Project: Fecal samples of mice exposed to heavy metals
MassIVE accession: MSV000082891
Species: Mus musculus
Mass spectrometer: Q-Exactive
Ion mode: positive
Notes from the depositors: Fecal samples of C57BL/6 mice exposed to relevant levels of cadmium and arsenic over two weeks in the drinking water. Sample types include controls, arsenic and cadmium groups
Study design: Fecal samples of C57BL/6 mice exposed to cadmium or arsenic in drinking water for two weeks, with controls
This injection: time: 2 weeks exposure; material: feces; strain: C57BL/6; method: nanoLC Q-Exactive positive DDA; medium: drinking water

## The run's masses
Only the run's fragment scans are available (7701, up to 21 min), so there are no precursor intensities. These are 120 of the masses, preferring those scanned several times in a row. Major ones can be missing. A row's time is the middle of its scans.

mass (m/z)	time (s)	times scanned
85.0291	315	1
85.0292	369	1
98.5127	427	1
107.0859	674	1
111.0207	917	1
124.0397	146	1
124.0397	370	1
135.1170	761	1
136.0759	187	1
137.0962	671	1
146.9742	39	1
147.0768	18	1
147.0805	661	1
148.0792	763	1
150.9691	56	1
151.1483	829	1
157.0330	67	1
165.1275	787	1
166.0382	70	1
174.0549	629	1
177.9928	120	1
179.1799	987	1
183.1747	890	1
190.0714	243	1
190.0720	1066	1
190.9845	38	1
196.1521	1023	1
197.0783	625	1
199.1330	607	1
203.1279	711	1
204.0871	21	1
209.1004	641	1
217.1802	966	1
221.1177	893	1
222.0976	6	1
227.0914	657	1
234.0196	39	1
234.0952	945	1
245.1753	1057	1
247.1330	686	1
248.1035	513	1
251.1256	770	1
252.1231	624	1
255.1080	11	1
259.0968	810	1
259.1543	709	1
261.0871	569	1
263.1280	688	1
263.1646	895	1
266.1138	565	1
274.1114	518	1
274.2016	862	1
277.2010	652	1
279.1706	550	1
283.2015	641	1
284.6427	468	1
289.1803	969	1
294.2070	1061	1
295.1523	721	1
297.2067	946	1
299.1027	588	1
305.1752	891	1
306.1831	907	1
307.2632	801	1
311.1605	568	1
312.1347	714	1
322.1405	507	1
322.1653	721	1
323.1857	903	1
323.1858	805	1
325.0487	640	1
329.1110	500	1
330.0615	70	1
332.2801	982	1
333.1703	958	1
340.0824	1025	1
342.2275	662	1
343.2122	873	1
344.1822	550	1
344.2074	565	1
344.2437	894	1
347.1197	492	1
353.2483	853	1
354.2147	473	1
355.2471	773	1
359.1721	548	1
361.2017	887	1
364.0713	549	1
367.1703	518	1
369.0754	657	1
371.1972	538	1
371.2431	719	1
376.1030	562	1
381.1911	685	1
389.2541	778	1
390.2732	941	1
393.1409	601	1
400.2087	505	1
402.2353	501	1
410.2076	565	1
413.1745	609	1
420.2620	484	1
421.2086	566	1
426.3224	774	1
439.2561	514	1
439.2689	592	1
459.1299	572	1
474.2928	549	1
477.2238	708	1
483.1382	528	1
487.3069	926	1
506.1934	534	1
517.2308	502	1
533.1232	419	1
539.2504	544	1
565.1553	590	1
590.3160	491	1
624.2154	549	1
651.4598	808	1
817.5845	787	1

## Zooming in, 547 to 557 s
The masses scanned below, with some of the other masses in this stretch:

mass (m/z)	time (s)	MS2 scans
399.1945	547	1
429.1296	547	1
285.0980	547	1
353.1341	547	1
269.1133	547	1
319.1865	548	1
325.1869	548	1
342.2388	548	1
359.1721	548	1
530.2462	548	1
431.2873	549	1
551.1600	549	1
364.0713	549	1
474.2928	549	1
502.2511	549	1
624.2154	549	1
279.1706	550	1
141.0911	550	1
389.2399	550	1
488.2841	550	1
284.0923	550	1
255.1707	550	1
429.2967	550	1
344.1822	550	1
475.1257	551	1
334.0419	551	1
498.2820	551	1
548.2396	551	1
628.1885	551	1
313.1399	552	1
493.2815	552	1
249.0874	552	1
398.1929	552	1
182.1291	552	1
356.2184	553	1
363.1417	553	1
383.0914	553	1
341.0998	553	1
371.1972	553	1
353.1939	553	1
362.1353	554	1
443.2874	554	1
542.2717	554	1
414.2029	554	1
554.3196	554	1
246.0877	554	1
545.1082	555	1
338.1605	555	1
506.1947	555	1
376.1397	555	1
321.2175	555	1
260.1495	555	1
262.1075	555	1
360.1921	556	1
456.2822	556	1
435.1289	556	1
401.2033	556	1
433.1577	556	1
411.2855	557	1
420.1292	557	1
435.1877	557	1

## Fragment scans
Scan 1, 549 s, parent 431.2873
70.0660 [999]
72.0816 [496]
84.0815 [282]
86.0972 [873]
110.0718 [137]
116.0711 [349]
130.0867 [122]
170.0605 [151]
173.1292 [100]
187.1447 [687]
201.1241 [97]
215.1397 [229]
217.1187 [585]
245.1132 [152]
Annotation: Tentative composition C20H39N4O6+. Estimated probability 0.56.
Assigned peaks:
70.0660 C4H8N+
72.0816 C4H10N+
84.0815 C5H10N+
86.0972 C5H12N+
110.0718 C5H8N3+
116.0711 C5H10NO2+
130.0867 C6H12NO2+
170.0605 C11H8NO+
173.1292 C8H17N2O2+
187.1447 C9H19N2O2+
201.1241 C9H17N2O3+
215.1397 C10H19N2O3+
217.1187 C9H17N2O4+
245.1132 C10H17N2O5+

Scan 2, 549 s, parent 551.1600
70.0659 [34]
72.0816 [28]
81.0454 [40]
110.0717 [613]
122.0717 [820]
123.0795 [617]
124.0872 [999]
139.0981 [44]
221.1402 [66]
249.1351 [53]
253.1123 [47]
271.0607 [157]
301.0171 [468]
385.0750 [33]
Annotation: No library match. Formula: undetermined. Low-mass fragments fit 124.0872 C6H10N3+, 122.0717 C6H8N3+, 110.0717 C5H8N3+. Commonly read as 110.0717 (histidine immonium), though other structures fit.

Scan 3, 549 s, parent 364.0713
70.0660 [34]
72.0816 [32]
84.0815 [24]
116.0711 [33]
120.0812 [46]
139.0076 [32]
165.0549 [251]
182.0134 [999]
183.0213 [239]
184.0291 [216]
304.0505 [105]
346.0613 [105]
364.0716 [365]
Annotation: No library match. Formula candidates: C13H18NO9S+ 0.10. Losses from the precursor: H2O to 346.0613, C2H4O2 to 304.0505.

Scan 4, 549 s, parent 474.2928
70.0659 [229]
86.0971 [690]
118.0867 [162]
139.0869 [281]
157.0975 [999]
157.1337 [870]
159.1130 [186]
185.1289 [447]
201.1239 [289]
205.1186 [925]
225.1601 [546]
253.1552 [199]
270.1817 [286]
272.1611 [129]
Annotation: Ion C21H40N5O7+, likely [M+H]+ of C21H39N5O7; structure open. Estimated probability 0.83.
Assigned peaks:
70.0659 C4H8N+
86.0971 C5H12N+
118.0867 C5H12NO2+
139.0869 C7H11N2O+
157.0975 C7H13N2O2+
157.1337 C8H17N2O+
159.1130 C7H15N2O2+
185.1289 C9H17N2O2+
201.1239 C9H17N2O3+
205.1186 C8H17N2O4+
225.1601 C12H21N2O2+
253.1552 C13H21N2O3+
270.1817 C13H24N3O3+
272.1611 C12H22N3O4+

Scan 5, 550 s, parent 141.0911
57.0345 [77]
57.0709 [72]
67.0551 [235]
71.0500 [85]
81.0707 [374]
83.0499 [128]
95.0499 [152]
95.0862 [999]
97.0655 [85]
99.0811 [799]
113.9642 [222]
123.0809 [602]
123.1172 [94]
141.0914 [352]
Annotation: Ion C8H13O2+, likely [M+H]+ of C8H12O2; structure open. Estimated probability 0.82.
Assigned peaks:
57.0345 C3H5O+ (C5H8O lost)
57.0709 C4H9+ (C4H4O2 lost)
67.0551 C5H7+ (C3H6O2 lost)
71.0500 C4H7O+ (C4H6O lost)
81.0707 C6H9+ (C2H4O2 lost)
83.0499 C5H7O+ (C3H6O lost)
95.0499 C6H7O+ (C2H6O lost)
95.0862 C7H11+ (CH2O2 lost)
97.0655 C6H9O+ (C2H4O lost)
99.0811 C6H11O+ (C2H2O lost)
123.0809 C8H11O+ (H2O lost)
141.0914 precursor

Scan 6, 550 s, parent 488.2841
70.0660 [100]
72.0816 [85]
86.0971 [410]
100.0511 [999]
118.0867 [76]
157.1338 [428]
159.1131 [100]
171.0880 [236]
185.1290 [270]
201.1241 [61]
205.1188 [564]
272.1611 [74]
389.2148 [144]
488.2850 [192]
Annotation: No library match. Formula: undetermined. Low-mass fragments fit 171.0880 C6H11N4O2+, 118.0867 C5H12NO2+, 86.0971 C5H12N+, 72.0816 C4H10N+, 70.0660 C4H8N+. Commonly read as 86.0971 (leucine or isoleucine immonium), though other structures fit.

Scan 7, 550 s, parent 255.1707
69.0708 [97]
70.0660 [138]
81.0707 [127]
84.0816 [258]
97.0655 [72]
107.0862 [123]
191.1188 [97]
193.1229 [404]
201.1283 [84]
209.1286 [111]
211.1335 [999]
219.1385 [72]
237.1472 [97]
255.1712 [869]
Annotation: Tentative composition C13H23N2O3+. This scan alone may not settle the call. Estimated probability 0.85.
Assigned peaks:
69.0708 C5H9+
70.0660 C4H8N+
81.0707 C6H9+
84.0816 C5H10N+
97.0655 C6H9O+
107.0862 C8H11+
191.1188 C11H15N2O+
193.1229 C12H17O2+ (CH6N2O lost)
209.1286 C11H17N2O2+ (C2H6O lost)
211.1335 C12H19O3+ (CH4N2 lost)
255.1712 precursor

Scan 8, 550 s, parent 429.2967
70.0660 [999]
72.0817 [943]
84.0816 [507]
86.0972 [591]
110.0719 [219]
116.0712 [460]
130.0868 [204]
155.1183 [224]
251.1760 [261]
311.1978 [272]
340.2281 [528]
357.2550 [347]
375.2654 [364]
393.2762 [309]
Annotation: Ion C22H41N2O6+, likely [M+H]+ of C22H40N2O6; structure open. Estimated probability 0.91.
Assigned peaks:
70.0660 C4H8N+
72.0817 C4H10N+
84.0816 C5H10N+
86.0972 C5H12N+
116.0712 C5H10NO2+
130.0868 C6H12NO2+
155.1183 C8H15N2O+
251.1760 C14H23N2O2+
311.1978 C16H27N2O4+
340.2281 C22H30NO2+
357.2550 C22H33N2O2+
375.2654 C22H35N2O3+ (3 H2O lost)
393.2762 C22H37N2O4+ (2 H2O lost)

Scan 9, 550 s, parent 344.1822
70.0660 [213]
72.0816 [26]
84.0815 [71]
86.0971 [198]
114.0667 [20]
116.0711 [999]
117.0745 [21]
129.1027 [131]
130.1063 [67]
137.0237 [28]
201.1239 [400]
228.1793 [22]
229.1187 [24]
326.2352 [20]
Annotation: Tentatively Asp-Ile-Pro, CCC(C)C(NC(=O)C(N)CC(=O)O)C(=O)N1CCCC1C(=O)O or a related isomer (C15H25N3O6, [M+H]+). Estimated probability 0.56.
Assigned peaks:
70.0660 C4H8N+
84.0815 C5H10N+
86.0971 C5H12N+
116.0711 C5H10NO2+
129.1027 C6H13N2O+
201.1239 C9H17N2O3+

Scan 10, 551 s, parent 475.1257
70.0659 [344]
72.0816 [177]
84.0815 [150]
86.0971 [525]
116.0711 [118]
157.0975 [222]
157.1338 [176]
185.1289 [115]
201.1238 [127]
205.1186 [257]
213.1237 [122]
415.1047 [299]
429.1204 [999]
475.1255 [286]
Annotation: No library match. Formula candidates: C24H19N4O7+ 0.52. Top candidate: [M+H]+ of C24H18N4O7. Under C24H19N4O7+: assigned ions: 429.1204 C23H17N4O5+, 415.1047 C22H15N4O5+, 70.0659 C4H8N+. Losses from the precursor: CH2O2 to 429.1204, C2H4O2 to 415.1047.

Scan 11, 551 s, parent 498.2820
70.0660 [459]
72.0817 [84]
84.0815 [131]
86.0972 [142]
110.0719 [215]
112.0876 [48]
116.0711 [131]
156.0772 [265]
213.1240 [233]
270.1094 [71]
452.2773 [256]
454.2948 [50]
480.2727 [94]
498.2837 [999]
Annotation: Tentative composition C24H40N3O8+. Estimated probability 0.74. Likely class: Carboxylic acids and derivatives. This scan alone may not settle the call.
Assigned peaks:
70.0660 C4H8N+
72.0817 C4H10N+
84.0815 C5H10N+
86.0972 C5H12N+
110.0719 C5H8N3+
112.0876 C5H10N3+
116.0711 C5H10NO2+
156.0772 C6H10N3O2+
213.1240 C10H17N2O3+
270.1094 C11H16N3O5+
452.2773 C23H38N3O6+ (CH2O2 lost)
454.2948 C23H40N3O6+ (CO2 lost)
480.2727 C24H38N3O7+ (H2O lost)
498.2837 precursor

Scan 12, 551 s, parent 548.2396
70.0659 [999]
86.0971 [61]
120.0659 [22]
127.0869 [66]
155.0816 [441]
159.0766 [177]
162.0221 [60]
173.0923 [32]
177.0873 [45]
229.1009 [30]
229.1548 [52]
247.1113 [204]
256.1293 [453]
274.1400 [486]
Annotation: Tentative composition C22H38N5O9S+. Estimated probability 0.77.
Assigned peaks:
70.0659 C4H8N+
86.0971 C5H12N+
127.0869 C6H11N2O+
155.0816 C7H11N2O2+
159.0766 C6H11N2O3+
177.0873 C6H13N2O4+
229.1548 C11H21N2O3+

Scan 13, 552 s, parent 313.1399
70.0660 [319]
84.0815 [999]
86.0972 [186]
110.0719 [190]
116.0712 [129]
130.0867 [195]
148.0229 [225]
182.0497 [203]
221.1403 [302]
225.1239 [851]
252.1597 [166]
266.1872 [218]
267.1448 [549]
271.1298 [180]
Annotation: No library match. Formula: undetermined. Losses from the precursor: C2H2O to 271.1298. Low-mass fragments fit 116.0712 C5H10NO2+, 86.0972 C5H12N+, 84.0815 C5H10N+, 70.0660 C4H8N+. Commonly read as 86.0972 (leucine or isoleucine immonium), 84.0815 (lysine or pipecolate immonium), 70.0660 (proline immonium), though other structures fit.

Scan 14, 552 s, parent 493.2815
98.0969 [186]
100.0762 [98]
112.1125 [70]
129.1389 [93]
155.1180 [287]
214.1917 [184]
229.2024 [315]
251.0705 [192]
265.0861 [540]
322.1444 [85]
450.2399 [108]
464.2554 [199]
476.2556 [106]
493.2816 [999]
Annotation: Tentatively O=C1C2c3cc(ccc3OC2c2ccc(O)cc2)C2CC(O)=NCCCN1CCCCNCCCN2 or a related isomer (C28H36N4O4, [M+H]+). Estimated probability 0.52.
Assigned peaks:
98.0969 C6H12N+
100.0762 C5H10NO+
112.1125 C7H14N+
129.1389 C7H17N2+
155.1180 C8H15N2O+
214.1917 C11H24N3O+
229.2024 C11H25N4O+
251.0705 C16H11O3+
322.1444 C20H20NO3+
450.2399 C26H32N3O4+ (C2H5N lost)
464.2554 C27H34N3O4+ (CH3N lost)
476.2556 C28H34N3O4+ (NH3 lost)
493.2816 precursor
Ranked candidates for C28H36N4O4 [M+H]+:
O=C1C2c3cc(ccc3OC2c2ccc(O)cc2)C2CC(O)=NCCCN1CCCCNCCCN2 0.35
O=C1CC2NCCCNCCCCN(CCCN1)C(=O)C=Cc1ccc(O)c(c1)Oc1ccc2cc1 0.12
O=C1CC2NCCCNCCCCN(CCCN1)C(=O)C1c3c(cccc32)OC1c1ccc(O)cc1 0.11
O=C1CC2NCCCCNCCCN(CCCN1)C(=O)C1c3cc2ccc3OC1c1ccc(O)cc1 0.06
none of these 0.36

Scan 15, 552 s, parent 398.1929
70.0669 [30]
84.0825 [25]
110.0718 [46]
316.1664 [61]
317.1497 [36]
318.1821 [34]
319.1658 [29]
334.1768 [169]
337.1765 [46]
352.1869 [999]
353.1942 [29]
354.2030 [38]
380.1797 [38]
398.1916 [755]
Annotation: Tentative composition C18H28N3O7+. Estimated probability 0.64.
Assigned peaks:
110.0718 C5H8N3+
316.1664 C17H22N3O3+
334.1768 C17H24N3O4+ (CH2O2 + H2O lost)
337.1765 C17H25N2O5+ (CH3NO2 lost)
352.1869 C17H26N3O5+ (CH2O2 lost)
398.1916 precursor

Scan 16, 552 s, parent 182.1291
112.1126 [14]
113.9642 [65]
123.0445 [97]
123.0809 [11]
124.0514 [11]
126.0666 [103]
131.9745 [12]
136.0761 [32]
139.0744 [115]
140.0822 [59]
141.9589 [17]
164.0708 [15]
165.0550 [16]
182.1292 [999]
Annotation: Ion C9H16N3O+, likely [M+H]+ of C9H15N3O; structure open. Estimated probability 0.76.
Assigned peaks:
112.1126 C7H14N+ (C2H2N2O lost)
123.0809 C8H11O+ (CH5N3 lost)
124.0514 C5H6N3O+ (C4H10 lost)
126.0666 C5H8N3O+ (C4H8 lost)
136.0761 C8H10NO+ (CH6N2 lost)
139.0744 C6H9N3O+•
140.0822 C6H10N3O+ (C3H6 lost)
182.1292 precursor

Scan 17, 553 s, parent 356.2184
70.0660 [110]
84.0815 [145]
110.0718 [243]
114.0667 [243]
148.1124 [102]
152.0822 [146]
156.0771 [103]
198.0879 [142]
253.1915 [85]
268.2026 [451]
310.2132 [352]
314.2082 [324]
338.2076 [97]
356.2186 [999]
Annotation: Tentatively N(alpha)-acetyl-N(tele)-(1,4-dihydroxynonan-3-yl)-histidine, CCCCCC(O)C(CCO)n1cnc(CC(NC(C)=O)C(=O)O)c1 (C17H29N3O5, [M+H]+). Estimated probability 0.56.
Assigned peaks:
70.0660 C4H8N+
84.0815 C5H10N+
110.0718 C5H8N3+
114.0667 C4H8N3O+
148.1124 C10H14N+
152.0822 C7H10N3O+
156.0771 C6H10N3O2+
198.0879 C8H12N3O3+
253.1915 C14H25N2O2+
268.2026 C14H26N3O2+ (C3H4O3 lost)
310.2132 C16H28N3O3+ (CH2O2 lost)
314.2082 C15H28N3O4+ (C2H2O lost)
338.2076 C17H28N3O4+ (H2O lost)
356.2186 precursor
Ranked candidates for C17H29N3O5 [M+H]+:
N(alpha)-acetyl-N(tele)-(1,4-dihydroxynonan-3-yl)-histidine, CCCCCC(O)C(CCO)n1cnc(CC(NC(C)=O)C(=O)O)c1 0.56
none of these 0.44

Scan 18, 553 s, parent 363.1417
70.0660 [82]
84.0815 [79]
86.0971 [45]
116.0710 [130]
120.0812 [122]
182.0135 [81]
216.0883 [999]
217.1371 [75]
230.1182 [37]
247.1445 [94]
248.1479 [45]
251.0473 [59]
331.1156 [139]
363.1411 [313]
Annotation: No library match. Formula candidates: C15H27N2O4S2+ 0.41. Losses from the precursor: CH4O to 331.1156. Low-mass fragments fit 120.0812 C8H10N+, 116.0710 C5H10NO2+, 84.0815 C5H10N+, 70.0660 C4H8N+.

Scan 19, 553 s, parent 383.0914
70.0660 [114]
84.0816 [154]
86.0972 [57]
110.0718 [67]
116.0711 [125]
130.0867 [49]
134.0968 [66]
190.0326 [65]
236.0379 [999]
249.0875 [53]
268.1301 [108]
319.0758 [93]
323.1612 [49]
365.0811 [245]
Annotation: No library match. Formula: undetermined. Losses from the precursor: H2O to 365.0811. Low-mass fragments fit 134.0968 C9H12N+, 116.0711 C5H10NO2+, 86.0972 C5H12N+, 84.0816 C5H10N+, 70.0660 C4H8N+. Commonly read as 84.0816 (lysine or pipecolate immonium), though other structures fit.

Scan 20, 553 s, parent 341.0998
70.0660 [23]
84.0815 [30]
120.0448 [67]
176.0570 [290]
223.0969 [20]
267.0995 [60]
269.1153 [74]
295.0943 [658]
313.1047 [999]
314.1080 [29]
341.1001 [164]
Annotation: Tentatively Nc1nc2ncc(CN(C=O)c3ccc(C(=O)O)cc3)nc2c(=O)[nH]1 (C15H12N6O4, [M+H]+). Estimated probability 0.55.
Assigned peaks:
120.0448 C7H6NO+
176.0570 C7H6N5O+
267.0995 C13H11N6O+ (C2H2O3 lost)
269.1153 C13H13N6O+ (C2O3 lost)
295.0943 C14H11N6O2+ (CH2O2 lost)
313.1047 C14H13N6O3+ (CO lost)
341.1001 precursor
Ranked candidates for C15H12N6O4 [M+H]+:
Nc1nc2ncc(CN(C=O)c3ccc(C(=O)O)cc3)nc2c(=O)[nH]1 0.55
Nc1nc2ncc(CNc3ccc(C(=O)C(=O)O)cc3)nc2c(=O)[nH]1 0.05
none of these 0.40

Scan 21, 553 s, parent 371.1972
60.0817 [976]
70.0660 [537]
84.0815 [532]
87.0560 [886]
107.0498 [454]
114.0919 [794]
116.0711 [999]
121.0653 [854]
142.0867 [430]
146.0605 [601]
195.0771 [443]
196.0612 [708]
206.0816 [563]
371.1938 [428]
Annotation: Ion C21H27N2O4+, likely [M]+ of C21H27N2O4; structure open. This scan alone may not settle the call. Estimated probability 0.77.
Assigned peaks:
60.0817 C3H10N+
70.0660 C4H8N+
84.0815 C5H10N+
87.0560 C3H7N2O+
107.0498 C7H7O+
114.0919 C6H12NO+
116.0711 C5H10NO2+
121.0653 C8H9O+
142.0867 C7H12NO2+
146.0605 C9H8NO+
195.0771 C9H11N2O3+
196.0612 C9H10NO4+
206.0816 C11H12NO3+
Ranked candidates for C21H27N2O4 [M]+:
C[N+](C)(C)C(Cc1ccc(O)cc1)C(=O)NC(Cc1ccccc1)C(=O)O (in silico) 0.18
none of these 0.82

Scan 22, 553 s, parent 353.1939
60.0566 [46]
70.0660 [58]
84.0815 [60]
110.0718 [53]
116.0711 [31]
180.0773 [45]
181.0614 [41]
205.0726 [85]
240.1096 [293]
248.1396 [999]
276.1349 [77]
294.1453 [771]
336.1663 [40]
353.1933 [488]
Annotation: Tentative composition C15H25N6O4+. Estimated probability 0.63.
Assigned peaks:
70.0660 C4H8N+
84.0815 C5H10N+
110.0718 C5H8N3+
180.0773 C8H10N3O2+
181.0614 C8H9N2O3+
205.0726 C9H9N4O2+
240.1096 C9H14N5O3+
248.1396 C13H18N3O2+
276.1349 C14H18N3O3+ (CH7N3O lost)
294.1453 C14H20N3O4+ (CH5N3 lost)
353.1933 precursor

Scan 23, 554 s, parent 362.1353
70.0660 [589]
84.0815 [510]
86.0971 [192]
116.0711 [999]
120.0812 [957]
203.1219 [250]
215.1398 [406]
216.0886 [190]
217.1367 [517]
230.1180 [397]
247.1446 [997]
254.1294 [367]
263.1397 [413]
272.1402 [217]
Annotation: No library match. Formula candidates: C17H20N3O6+ 0.84. Top candidate: [M+H]+ of C17H19N3O6. Under C17H20N3O6+: fragment formulas: 272.1402 C15H18N3O2+, 263.1397 C14H19N2O3+, 254.1294 C15H16N3O+, 247.1446 C14H19N2O2+, 230.1180 C14H16NO2+, 216.0886 C9H14NO5+, 120.0812 C8H10N+, 116.0711 C5H10NO2+, 86.0971 C5H12N+, 84.0815 C5H10N+, 70.0660 C4H8N+.

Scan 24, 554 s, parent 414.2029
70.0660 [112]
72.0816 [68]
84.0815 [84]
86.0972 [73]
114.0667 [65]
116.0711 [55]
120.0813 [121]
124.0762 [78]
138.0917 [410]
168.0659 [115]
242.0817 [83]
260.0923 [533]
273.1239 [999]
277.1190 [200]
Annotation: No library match. Formula candidates: C22H28N3O5+ 0.49. Low-mass fragments fit 120.0813 C8H10N+, 116.0711 C5H10NO2+, 114.0667 C4H8N3O+, 86.0972 C5H12N+, 84.0815 C5H10N+, 72.0816 C4H10N+, 70.0660 C4H8N+.

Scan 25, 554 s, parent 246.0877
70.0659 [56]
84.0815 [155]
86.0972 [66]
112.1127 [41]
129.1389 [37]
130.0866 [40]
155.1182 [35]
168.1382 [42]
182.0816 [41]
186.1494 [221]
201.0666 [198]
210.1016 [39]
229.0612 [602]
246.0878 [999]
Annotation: Tentative composition C12H12N3O3+. Estimated probability 0.79.
Assigned peaks:
70.0659 C4H8N+
201.0666 C11H9N2O2+ (CH3NO lost)
229.0612 C12H9N2O3+ (NH3 lost)
246.0878 precursor

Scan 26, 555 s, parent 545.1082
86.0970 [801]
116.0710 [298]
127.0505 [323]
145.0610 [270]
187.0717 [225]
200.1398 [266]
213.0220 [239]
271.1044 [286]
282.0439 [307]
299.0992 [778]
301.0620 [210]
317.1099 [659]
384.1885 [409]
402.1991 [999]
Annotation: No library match. Formula: undetermined. Low-mass fragments fit 145.0610 C5H9N2O3+, 127.0505 C5H7N2O2+, 116.0710 C5H10NO2+, 86.0970 C5H12N+. Commonly read as 86.0970 (leucine or isoleucine immonium), though other structures fit.

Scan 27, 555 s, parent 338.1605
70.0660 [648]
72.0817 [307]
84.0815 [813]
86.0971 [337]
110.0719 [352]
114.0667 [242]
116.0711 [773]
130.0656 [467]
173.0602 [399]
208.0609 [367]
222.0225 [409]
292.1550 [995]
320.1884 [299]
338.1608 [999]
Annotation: Ion C17H24NO6+, likely [M+H]+ of C17H23NO6; structure open. Estimated probability 0.85.
Assigned peaks:
70.0660 C4H8N+
72.0817 C4H10N+
84.0815 C5H10N+
86.0971 C5H12N+
116.0711 C5H10NO2+
130.0656 C9H8N+
173.0602 C11H9O2+
208.0609 C10H10NO4+
292.1550 C16H22NO4+ (CH2O2 lost)
338.1608 precursor

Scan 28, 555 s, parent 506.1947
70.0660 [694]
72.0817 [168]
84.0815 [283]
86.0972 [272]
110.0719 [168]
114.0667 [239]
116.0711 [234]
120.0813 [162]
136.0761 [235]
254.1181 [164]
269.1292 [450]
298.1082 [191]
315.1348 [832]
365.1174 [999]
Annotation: Ion C27H28N3O7+, likely [M+H]+ of C27H27N3O7; structure open. This scan alone may not settle the call. Estimated probability 0.78.
Assigned peaks:
70.0660 C4H8N+
72.0817 C4H10N+
84.0815 C5H10N+
86.0972 C5H12N+
110.0719 C5H8N3+
114.0667 C4H8N3O+
116.0711 C5H10NO2+
120.0813 C8H10N+
136.0761 C8H10NO+
254.1181 C16H16NO2+
269.1292 C16H17N2O2+
298.1082 C17H16NO4+
315.1348 C17H19N2O4+
365.1174 C25H17O3+

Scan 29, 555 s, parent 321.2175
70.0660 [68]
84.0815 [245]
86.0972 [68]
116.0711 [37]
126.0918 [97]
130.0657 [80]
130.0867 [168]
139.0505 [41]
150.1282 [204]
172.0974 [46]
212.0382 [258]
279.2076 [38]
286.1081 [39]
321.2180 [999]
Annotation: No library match. Formula: undetermined. Losses from the precursor: C2H2O to 279.2076. Low-mass fragments fit 150.1282 C10H16N+, 139.0505 C6H7N2O2+, 130.0657 C9H8N+, 116.0711 C5H10NO2+, 86.0972 C5H12N+, 84.0815 C5H10N+, 70.0660 C4H8N+. Commonly read as 130.0657 (indole methylene), 86.0972 (leucine or isoleucine immonium), 84.0815 (lysine or pipecolate immonium), though other structures fit.

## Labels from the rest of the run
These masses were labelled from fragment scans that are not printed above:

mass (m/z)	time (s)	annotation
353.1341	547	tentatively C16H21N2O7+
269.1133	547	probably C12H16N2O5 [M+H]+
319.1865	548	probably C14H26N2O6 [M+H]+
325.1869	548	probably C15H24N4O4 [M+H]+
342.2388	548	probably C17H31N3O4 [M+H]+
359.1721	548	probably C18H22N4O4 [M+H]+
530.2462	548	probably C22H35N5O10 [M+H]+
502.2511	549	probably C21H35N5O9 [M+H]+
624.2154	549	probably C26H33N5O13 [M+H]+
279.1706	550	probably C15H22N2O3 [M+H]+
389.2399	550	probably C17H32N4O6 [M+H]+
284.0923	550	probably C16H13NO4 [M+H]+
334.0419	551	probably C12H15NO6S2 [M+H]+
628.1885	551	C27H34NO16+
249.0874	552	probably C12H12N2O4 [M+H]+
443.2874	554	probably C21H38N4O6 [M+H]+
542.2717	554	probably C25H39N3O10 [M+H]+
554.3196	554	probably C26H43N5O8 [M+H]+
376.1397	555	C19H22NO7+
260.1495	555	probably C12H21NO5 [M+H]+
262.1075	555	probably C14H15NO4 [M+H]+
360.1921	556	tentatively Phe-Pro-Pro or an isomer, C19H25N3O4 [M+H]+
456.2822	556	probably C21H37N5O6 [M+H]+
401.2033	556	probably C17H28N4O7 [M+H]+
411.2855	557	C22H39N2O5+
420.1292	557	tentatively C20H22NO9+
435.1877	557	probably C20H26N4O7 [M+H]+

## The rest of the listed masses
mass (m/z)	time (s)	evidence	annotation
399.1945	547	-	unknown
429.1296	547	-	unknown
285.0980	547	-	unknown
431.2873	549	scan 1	tentatively C20H39N4O6+
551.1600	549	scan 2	unknown
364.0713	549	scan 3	unknown
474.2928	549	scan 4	probably C21H39N5O7 [M+H]+
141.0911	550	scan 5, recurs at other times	probably C8H12O2 [M+H]+ (perhaps background, or a peak's tail)
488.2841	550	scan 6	unknown
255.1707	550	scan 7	tentatively C13H23N2O3+
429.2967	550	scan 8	probably C22H40N2O6 [M+H]+
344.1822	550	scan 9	tentatively Asp-Ile-Pro or an isomer, C15H25N3O6 [M+H]+
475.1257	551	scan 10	unknown
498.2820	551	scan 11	tentatively C24H40N3O8+
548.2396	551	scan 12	tentatively C22H38N5O9S+
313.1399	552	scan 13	unknown
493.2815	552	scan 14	tentatively O=C1C2c3cc(ccc3OC2c2ccc(O)cc2)C2CC(O)=NCCCN1CCCCNCCCN2 or an isomer, C28H36N4O4 [M+H]+
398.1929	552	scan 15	tentatively C18H28N3O7+
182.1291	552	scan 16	probably C9H15N3O [M+H]+
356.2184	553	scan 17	tentatively N(alpha)-acetyl-N(tele)-(1,4-dihydroxynonan-3-yl)-histidine, C17H29N3O5 [M+H]+
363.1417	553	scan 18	unknown
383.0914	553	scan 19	unknown
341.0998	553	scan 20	tentatively Nc1nc2ncc(CN(C=O)c3ccc(C(=O)O)cc3)nc2c(=O)[nH]1, C15H12N6O4 [M+H]+
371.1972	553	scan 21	probably C21H27N2O4 [M]+
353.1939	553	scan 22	tentatively C15H25N6O4+
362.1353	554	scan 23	unknown
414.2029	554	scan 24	unknown
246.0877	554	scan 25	tentatively C12H12N3O3+
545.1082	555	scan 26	unknown
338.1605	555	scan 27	probably C17H23NO6 [M+H]+
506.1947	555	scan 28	probably C27H27N3O7 [M+H]+
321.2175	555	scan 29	unknown
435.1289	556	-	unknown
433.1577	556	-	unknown